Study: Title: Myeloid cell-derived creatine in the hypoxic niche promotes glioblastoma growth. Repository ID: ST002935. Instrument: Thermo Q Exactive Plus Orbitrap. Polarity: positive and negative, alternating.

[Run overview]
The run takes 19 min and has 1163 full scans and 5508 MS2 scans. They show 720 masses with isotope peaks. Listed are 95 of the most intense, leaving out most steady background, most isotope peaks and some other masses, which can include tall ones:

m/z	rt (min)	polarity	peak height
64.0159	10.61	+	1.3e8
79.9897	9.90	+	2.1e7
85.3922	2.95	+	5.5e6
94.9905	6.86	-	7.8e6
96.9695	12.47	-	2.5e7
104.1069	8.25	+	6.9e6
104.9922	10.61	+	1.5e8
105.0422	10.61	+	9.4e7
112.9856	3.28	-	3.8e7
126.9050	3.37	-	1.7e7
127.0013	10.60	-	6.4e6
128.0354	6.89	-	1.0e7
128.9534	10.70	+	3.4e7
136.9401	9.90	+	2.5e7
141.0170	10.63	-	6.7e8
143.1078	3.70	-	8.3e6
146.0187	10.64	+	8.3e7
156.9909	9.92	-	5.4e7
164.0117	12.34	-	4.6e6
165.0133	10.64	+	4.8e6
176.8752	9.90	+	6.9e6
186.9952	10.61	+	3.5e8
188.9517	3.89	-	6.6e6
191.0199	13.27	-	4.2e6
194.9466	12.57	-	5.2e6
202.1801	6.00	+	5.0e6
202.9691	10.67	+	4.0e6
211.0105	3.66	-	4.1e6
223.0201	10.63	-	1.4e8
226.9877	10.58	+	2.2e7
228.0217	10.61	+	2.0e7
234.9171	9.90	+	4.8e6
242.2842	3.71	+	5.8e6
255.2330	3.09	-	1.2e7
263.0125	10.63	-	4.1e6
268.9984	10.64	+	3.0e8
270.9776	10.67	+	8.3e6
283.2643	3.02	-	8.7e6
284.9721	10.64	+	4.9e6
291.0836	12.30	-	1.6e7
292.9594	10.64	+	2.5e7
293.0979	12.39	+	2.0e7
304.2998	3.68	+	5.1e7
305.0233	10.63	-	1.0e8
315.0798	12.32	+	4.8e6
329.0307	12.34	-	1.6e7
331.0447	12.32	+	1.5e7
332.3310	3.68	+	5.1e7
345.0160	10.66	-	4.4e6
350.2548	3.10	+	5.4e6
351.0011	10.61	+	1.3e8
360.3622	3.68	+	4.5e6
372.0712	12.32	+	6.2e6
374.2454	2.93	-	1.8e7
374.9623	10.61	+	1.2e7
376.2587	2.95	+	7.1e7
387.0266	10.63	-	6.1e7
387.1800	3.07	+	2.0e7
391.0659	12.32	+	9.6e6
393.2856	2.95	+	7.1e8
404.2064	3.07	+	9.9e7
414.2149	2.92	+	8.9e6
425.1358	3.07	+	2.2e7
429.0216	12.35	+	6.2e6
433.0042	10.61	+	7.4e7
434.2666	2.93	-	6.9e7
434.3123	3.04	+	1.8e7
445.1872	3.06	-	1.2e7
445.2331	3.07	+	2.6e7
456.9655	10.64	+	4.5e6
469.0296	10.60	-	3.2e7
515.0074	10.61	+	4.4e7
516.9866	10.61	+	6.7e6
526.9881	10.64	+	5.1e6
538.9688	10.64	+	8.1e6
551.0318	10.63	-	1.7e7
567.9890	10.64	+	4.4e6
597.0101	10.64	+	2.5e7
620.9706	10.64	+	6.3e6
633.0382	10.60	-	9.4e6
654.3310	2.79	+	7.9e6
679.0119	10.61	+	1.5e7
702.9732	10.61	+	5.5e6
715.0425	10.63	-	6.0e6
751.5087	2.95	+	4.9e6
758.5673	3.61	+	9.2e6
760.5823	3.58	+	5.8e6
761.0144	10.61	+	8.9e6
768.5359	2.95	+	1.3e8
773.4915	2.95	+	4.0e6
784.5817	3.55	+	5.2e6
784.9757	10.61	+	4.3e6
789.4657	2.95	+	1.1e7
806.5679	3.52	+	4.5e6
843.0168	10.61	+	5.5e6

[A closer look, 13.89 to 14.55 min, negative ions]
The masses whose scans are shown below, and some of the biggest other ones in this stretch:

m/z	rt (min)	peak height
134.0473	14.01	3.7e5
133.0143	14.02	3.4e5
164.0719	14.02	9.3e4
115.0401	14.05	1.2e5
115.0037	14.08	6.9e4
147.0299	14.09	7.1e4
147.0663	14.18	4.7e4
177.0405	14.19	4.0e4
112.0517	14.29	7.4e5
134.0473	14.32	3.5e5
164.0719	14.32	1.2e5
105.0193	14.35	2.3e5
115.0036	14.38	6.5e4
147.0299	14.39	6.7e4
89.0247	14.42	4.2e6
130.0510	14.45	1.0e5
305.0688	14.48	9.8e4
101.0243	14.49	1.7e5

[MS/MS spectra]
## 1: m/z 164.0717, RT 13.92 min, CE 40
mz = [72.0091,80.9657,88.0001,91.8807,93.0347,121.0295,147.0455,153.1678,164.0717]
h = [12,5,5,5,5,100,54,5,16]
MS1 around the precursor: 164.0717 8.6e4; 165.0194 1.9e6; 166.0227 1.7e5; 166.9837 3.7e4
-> Tentatively Phenylalanine, NC(Cc1ccccc1)C(=O)O (C9H11NO2, [M-H]-).
Possible structures for C9H11NO2 [M-H]- (probability):
0.54 Phenylalanine, NC(Cc1ccccc1)C(=O)O
0.46 something else
Fragment ions:
72.0091 C2H2NO2- (C7H8 lost)
93.0347 C6H5O- (C3H5NO lost)
121.0295 C7H5O2- (C2H5N lost)
147.0455 C9H7O2- (NH3 lost)
164.0717 C9H10NO2- (precursor)

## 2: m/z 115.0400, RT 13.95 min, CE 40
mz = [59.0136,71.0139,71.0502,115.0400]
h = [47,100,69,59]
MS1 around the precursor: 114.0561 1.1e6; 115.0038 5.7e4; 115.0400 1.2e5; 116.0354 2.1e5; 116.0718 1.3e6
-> C5H7O3-; most likely C5H8O3 as [M-H]-. No structure assigned.
Possible structures for C5H8O3 [M-H]- (probability):
0.22 5-oxopentanoate, O=CCCCC(=O)O
0.78 something else
Fragment ions:
59.0136 C2H3O2- (C3H4O lost)
71.0139 C3H3O2- (C2H4O lost)
71.0502 C4H7O- (CO2 lost)
115.0400 C5H7O3- (precursor)

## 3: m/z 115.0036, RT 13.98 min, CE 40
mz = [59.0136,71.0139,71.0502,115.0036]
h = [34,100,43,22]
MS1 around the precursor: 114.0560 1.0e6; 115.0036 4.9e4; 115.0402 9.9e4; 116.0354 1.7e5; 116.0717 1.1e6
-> Composition C4H3O4-; not identified further.
Fragment ions:
59.0136 C2H3O2- (C2O2 lost)
71.0139 C3H3O2- (CO2 lost)
115.0036 C4H3O4- (precursor)

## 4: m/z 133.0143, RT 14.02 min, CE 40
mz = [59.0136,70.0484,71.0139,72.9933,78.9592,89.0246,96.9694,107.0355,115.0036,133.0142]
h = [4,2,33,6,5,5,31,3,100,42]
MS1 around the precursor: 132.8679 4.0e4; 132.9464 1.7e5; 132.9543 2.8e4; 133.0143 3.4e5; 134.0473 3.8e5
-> Composition C4H5O5-; not identified further.
Fragment ions:
71.0139 C3H3O2- (CH2O3 lost)
72.9933 C2HO3- (C2H4O2 lost)
89.0246 C3H5O3- (CO2 lost)
115.0036 C4H3O4- (H2O lost)
133.0142 C4H5O5- (precursor)

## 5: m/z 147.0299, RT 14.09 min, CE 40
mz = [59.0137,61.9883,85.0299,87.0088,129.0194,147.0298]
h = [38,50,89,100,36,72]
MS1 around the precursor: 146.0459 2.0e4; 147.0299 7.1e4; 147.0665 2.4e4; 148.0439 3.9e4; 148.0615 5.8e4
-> Composition C5H7O5-; not identified further. Likely class: Fatty Acyls.
Fragment ions:
59.0137 C2H3O2- (C3H4O3 lost)
85.0299 C4H5O2- (CH2O3 lost)
87.0088 C3H3O3- (C2H4O2 lost)
129.0194 C5H5O4- (H2O lost)
147.0298 C5H7O5- (precursor)

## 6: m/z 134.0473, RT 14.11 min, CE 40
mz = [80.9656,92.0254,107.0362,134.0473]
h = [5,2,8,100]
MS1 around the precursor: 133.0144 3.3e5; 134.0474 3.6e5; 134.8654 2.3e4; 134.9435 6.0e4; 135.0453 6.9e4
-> Composition C5H4N5-; not identified further.
Fragment ions:
92.0254 C4H2N3- (CH2N2 lost)
107.0362 C4H3N4- (HCN lost)
134.0473 C5H4N5- (precursor)

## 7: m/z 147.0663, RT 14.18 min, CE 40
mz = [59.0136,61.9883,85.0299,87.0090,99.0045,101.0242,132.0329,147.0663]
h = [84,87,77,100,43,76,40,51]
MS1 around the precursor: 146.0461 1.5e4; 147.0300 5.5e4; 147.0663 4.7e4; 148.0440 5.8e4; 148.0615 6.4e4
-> Composition C6H11O4-; not identified further.
Fragment ions:
59.0136 C2H3O2- (C4H8O2 lost)
85.0299 C4H5O2- (C2H6O2 lost)
87.0090 C3H3O3- (C3H8O lost)
101.0242 C4H5O3- (C2H6O lost)
147.0663 C6H11O4- (precursor)

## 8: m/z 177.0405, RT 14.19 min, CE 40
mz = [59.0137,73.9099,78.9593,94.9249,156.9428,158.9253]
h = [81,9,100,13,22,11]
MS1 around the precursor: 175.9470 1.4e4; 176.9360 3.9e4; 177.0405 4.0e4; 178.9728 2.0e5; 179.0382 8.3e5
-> Ion formula probably C6H9O6-. Some main peaks are unassigned, so the spectrum may be mixed.

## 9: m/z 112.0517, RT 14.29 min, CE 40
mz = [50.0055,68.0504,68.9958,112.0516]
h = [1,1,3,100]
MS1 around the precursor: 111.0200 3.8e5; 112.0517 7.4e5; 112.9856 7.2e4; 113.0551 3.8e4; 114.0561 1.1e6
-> Ion formula probably C4H6N3O-.

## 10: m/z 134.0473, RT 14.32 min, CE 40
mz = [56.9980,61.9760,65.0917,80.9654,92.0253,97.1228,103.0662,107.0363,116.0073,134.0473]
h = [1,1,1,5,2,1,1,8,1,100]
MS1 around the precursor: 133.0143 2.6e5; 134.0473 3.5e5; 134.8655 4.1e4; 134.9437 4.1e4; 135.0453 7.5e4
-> Composition C5H4N5-; not identified further.

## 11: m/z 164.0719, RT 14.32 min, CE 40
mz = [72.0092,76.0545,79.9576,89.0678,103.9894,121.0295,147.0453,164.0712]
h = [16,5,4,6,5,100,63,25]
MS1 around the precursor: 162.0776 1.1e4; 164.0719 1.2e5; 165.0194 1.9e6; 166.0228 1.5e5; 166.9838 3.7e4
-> Tentatively Phenylalanine, NC(Cc1ccccc1)C(=O)O (C9H11NO2, [M-H]-).
Possible structures for C9H11NO2 [M-H]- (probability):
0.54 Phenylalanine, NC(Cc1ccccc1)C(=O)O
0.46 something else
Fragment ions:
72.0092 C2H2NO2- (C7H8 lost)
121.0295 C7H5O2- (C2H5N lost)
147.0453 C9H7O2- (NH3 lost)
164.0712 C9H10NO2- (precursor)

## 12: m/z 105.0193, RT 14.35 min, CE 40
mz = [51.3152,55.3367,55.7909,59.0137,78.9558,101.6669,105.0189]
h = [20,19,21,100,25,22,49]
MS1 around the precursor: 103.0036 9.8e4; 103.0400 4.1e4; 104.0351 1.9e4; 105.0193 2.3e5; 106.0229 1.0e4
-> Composition C3H5O4-; not identified further. This scan alone may not settle the call.

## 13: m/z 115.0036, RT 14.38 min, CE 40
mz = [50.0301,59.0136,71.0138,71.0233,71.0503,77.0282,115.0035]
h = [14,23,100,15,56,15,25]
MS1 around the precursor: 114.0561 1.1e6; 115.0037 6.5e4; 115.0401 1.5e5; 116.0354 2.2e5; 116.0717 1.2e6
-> Composition C4H3O4-; not identified further. This scan alone may not settle the call. The spectrum may be mixed.
Fragment ions:
59.0136 C2H3O2- (C2O2 lost)
71.0138 C3H3O2- (CO2 lost)
115.0035 C4H3O4- (precursor)

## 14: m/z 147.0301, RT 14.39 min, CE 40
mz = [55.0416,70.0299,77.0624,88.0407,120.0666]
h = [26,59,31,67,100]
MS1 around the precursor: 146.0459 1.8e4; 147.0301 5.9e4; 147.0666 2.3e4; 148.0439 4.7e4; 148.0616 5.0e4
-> Composition C5H7O5-; not identified further. This scan alone may not settle the call. Some main peaks are unassigned, so the spectrum may be mixed.

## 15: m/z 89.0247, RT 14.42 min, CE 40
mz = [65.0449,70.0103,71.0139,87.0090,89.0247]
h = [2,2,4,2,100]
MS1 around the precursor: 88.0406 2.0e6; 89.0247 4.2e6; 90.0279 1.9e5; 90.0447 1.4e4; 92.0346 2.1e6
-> Ion formula probably C3H5O3-.

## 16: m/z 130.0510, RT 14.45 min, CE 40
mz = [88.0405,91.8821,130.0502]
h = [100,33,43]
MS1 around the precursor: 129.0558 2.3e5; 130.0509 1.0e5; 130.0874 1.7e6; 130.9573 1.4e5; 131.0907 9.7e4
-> C5H8NO3-; most likely C5H9NO3 as [M-H]-. No structure assigned. Likely class: Carboxylic acids and derivatives. This scan alone may not settle the call. The spectrum may be mixed.
Possible structures for C5H9NO3 [M-H]- (probability):
0.43 N-acetylalanine, CC(=O)NC(C)C(=O)O
0.20 2-(1-hydroxyethenylamino)propanoic acid, C=C(O)NC(C)C(=O)O
0.09 N-Acetyl-beta-alanine, CC(=O)NCCC(=O)O
0.28 something else
Fragment ions:
88.0405 C3H6NO2- (C2H2O lost)
130.0502 C5H8NO3- (precursor)

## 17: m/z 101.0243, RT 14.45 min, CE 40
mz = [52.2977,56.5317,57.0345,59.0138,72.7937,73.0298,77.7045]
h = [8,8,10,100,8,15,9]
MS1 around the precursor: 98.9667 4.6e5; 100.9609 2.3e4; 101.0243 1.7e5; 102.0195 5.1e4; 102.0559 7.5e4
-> C4H5O3-; most likely C4H6O3 as [M-H]-. No structure assigned.
Possible structures for C4H6O3 [M-H]- (probability):
0.20 Acetic anhydride, CC(=O)OC(C)=O
0.17 3,4-dihydroxybut-3-en-2-one, CC(=O)C(O)=CO
0.04 Methyl pyruvate, COC(=O)C(C)=O
0.59 something else
Fragment ions:
57.0345 C3H5O- (CO2 lost)
59.0138 C2H3O2- (C2H2O lost)
73.0298 C3H5O2- (CO lost)

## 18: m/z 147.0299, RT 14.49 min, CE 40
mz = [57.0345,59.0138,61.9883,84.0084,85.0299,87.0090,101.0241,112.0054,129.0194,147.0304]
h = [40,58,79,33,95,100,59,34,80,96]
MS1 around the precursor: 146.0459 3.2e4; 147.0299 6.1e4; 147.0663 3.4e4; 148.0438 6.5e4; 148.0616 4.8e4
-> Level 3: C5H8O5 | [M-H]- | Citramalic acid or isomer | CC(O)(CC(=O)O)C(=O)O Could also be 3-Hydroxyglutaric acid (O=C(O)CC(O)CC(=O)O). Compound class: Lipids and lipid-like molecules > Fatty Acyls.
Fragment ions:
57.0345 C3H5O- (C2H2O4 lost)
59.0138 C2H3O2- (C3H4O3 lost)
85.0299 C4H5O2- (CH2O3 lost)
87.0090 C3H3O3- (C2H4O2 lost)
101.0241 C4H5O3- (CH2O2 lost)
129.0194 C5H5O4- (H2O lost)
147.0304 C5H7O5- (precursor)

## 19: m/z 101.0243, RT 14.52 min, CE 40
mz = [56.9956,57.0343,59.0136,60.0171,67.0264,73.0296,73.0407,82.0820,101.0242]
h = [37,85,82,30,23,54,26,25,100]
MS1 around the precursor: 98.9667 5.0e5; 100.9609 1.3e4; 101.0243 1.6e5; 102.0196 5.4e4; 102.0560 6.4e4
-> C4H5O3-; most likely C4H6O3 as [M-H]-. No structure assigned. This scan alone may not settle the call.
Possible structures for C4H6O3 [M-H]- (probability):
0.26 Acetic anhydride, CC(=O)OC(C)=O
0.74 something else
Fragment ions:
57.0343 C3H5O- (CO2 lost)
59.0136 C2H3O2- (C2H2O lost)
73.0296 C3H5O2- (CO lost)
101.0242 C4H5O3- (precursor)

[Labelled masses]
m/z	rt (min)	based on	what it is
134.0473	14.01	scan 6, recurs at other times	C5H4N5- (perhaps background, or a peak's tail)
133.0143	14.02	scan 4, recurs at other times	C4H5O5- (perhaps background, or a peak's tail)
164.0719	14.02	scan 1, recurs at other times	tentatively Phenylalanine, C9H11NO2 [M-H]- (perhaps background, or a peak's tail)
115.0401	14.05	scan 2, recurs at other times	probably C5H8O3 [M-H]- (perhaps background, or a peak's tail)
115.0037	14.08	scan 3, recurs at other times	C4H3O4- (perhaps background, or a peak's tail)
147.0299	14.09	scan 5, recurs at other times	C5H7O5- (perhaps background, or a peak's tail)
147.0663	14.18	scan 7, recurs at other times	C6H11O4- (perhaps background, or a peak's tail)
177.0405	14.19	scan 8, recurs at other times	tentatively C6H9O6- (the spectrum may be mixed) (perhaps background, or a peak's tail)
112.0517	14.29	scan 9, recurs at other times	tentatively C4H6N3O- (perhaps background, or a peak's tail)
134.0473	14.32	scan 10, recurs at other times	probably C5H4N5- (perhaps background, or a peak's tail)
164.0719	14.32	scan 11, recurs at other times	tentatively Phenylalanine, C9H11NO2 [M-H]- (perhaps background, or a peak's tail)
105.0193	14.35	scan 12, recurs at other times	probably C3H5O4- (perhaps background, or a peak's tail)
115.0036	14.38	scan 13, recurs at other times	probably C4H3O4- (the spectrum may be mixed) (perhaps background, or a peak's tail)
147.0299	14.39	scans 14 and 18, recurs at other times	tentatively Citramalic acid or an isomer, C5H8O5 [M-H]- (perhaps background, or a peak's tail)
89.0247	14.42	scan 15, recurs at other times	tentatively C3H5O3- (perhaps background, or a peak's tail)
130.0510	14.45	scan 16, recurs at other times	probably C5H9NO3 [M-H]- (the spectrum may be mixed) (perhaps background, or a peak's tail)
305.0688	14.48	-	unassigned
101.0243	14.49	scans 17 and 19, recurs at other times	probably C4H6O3 [M-H]- (perhaps background, or a peak's tail)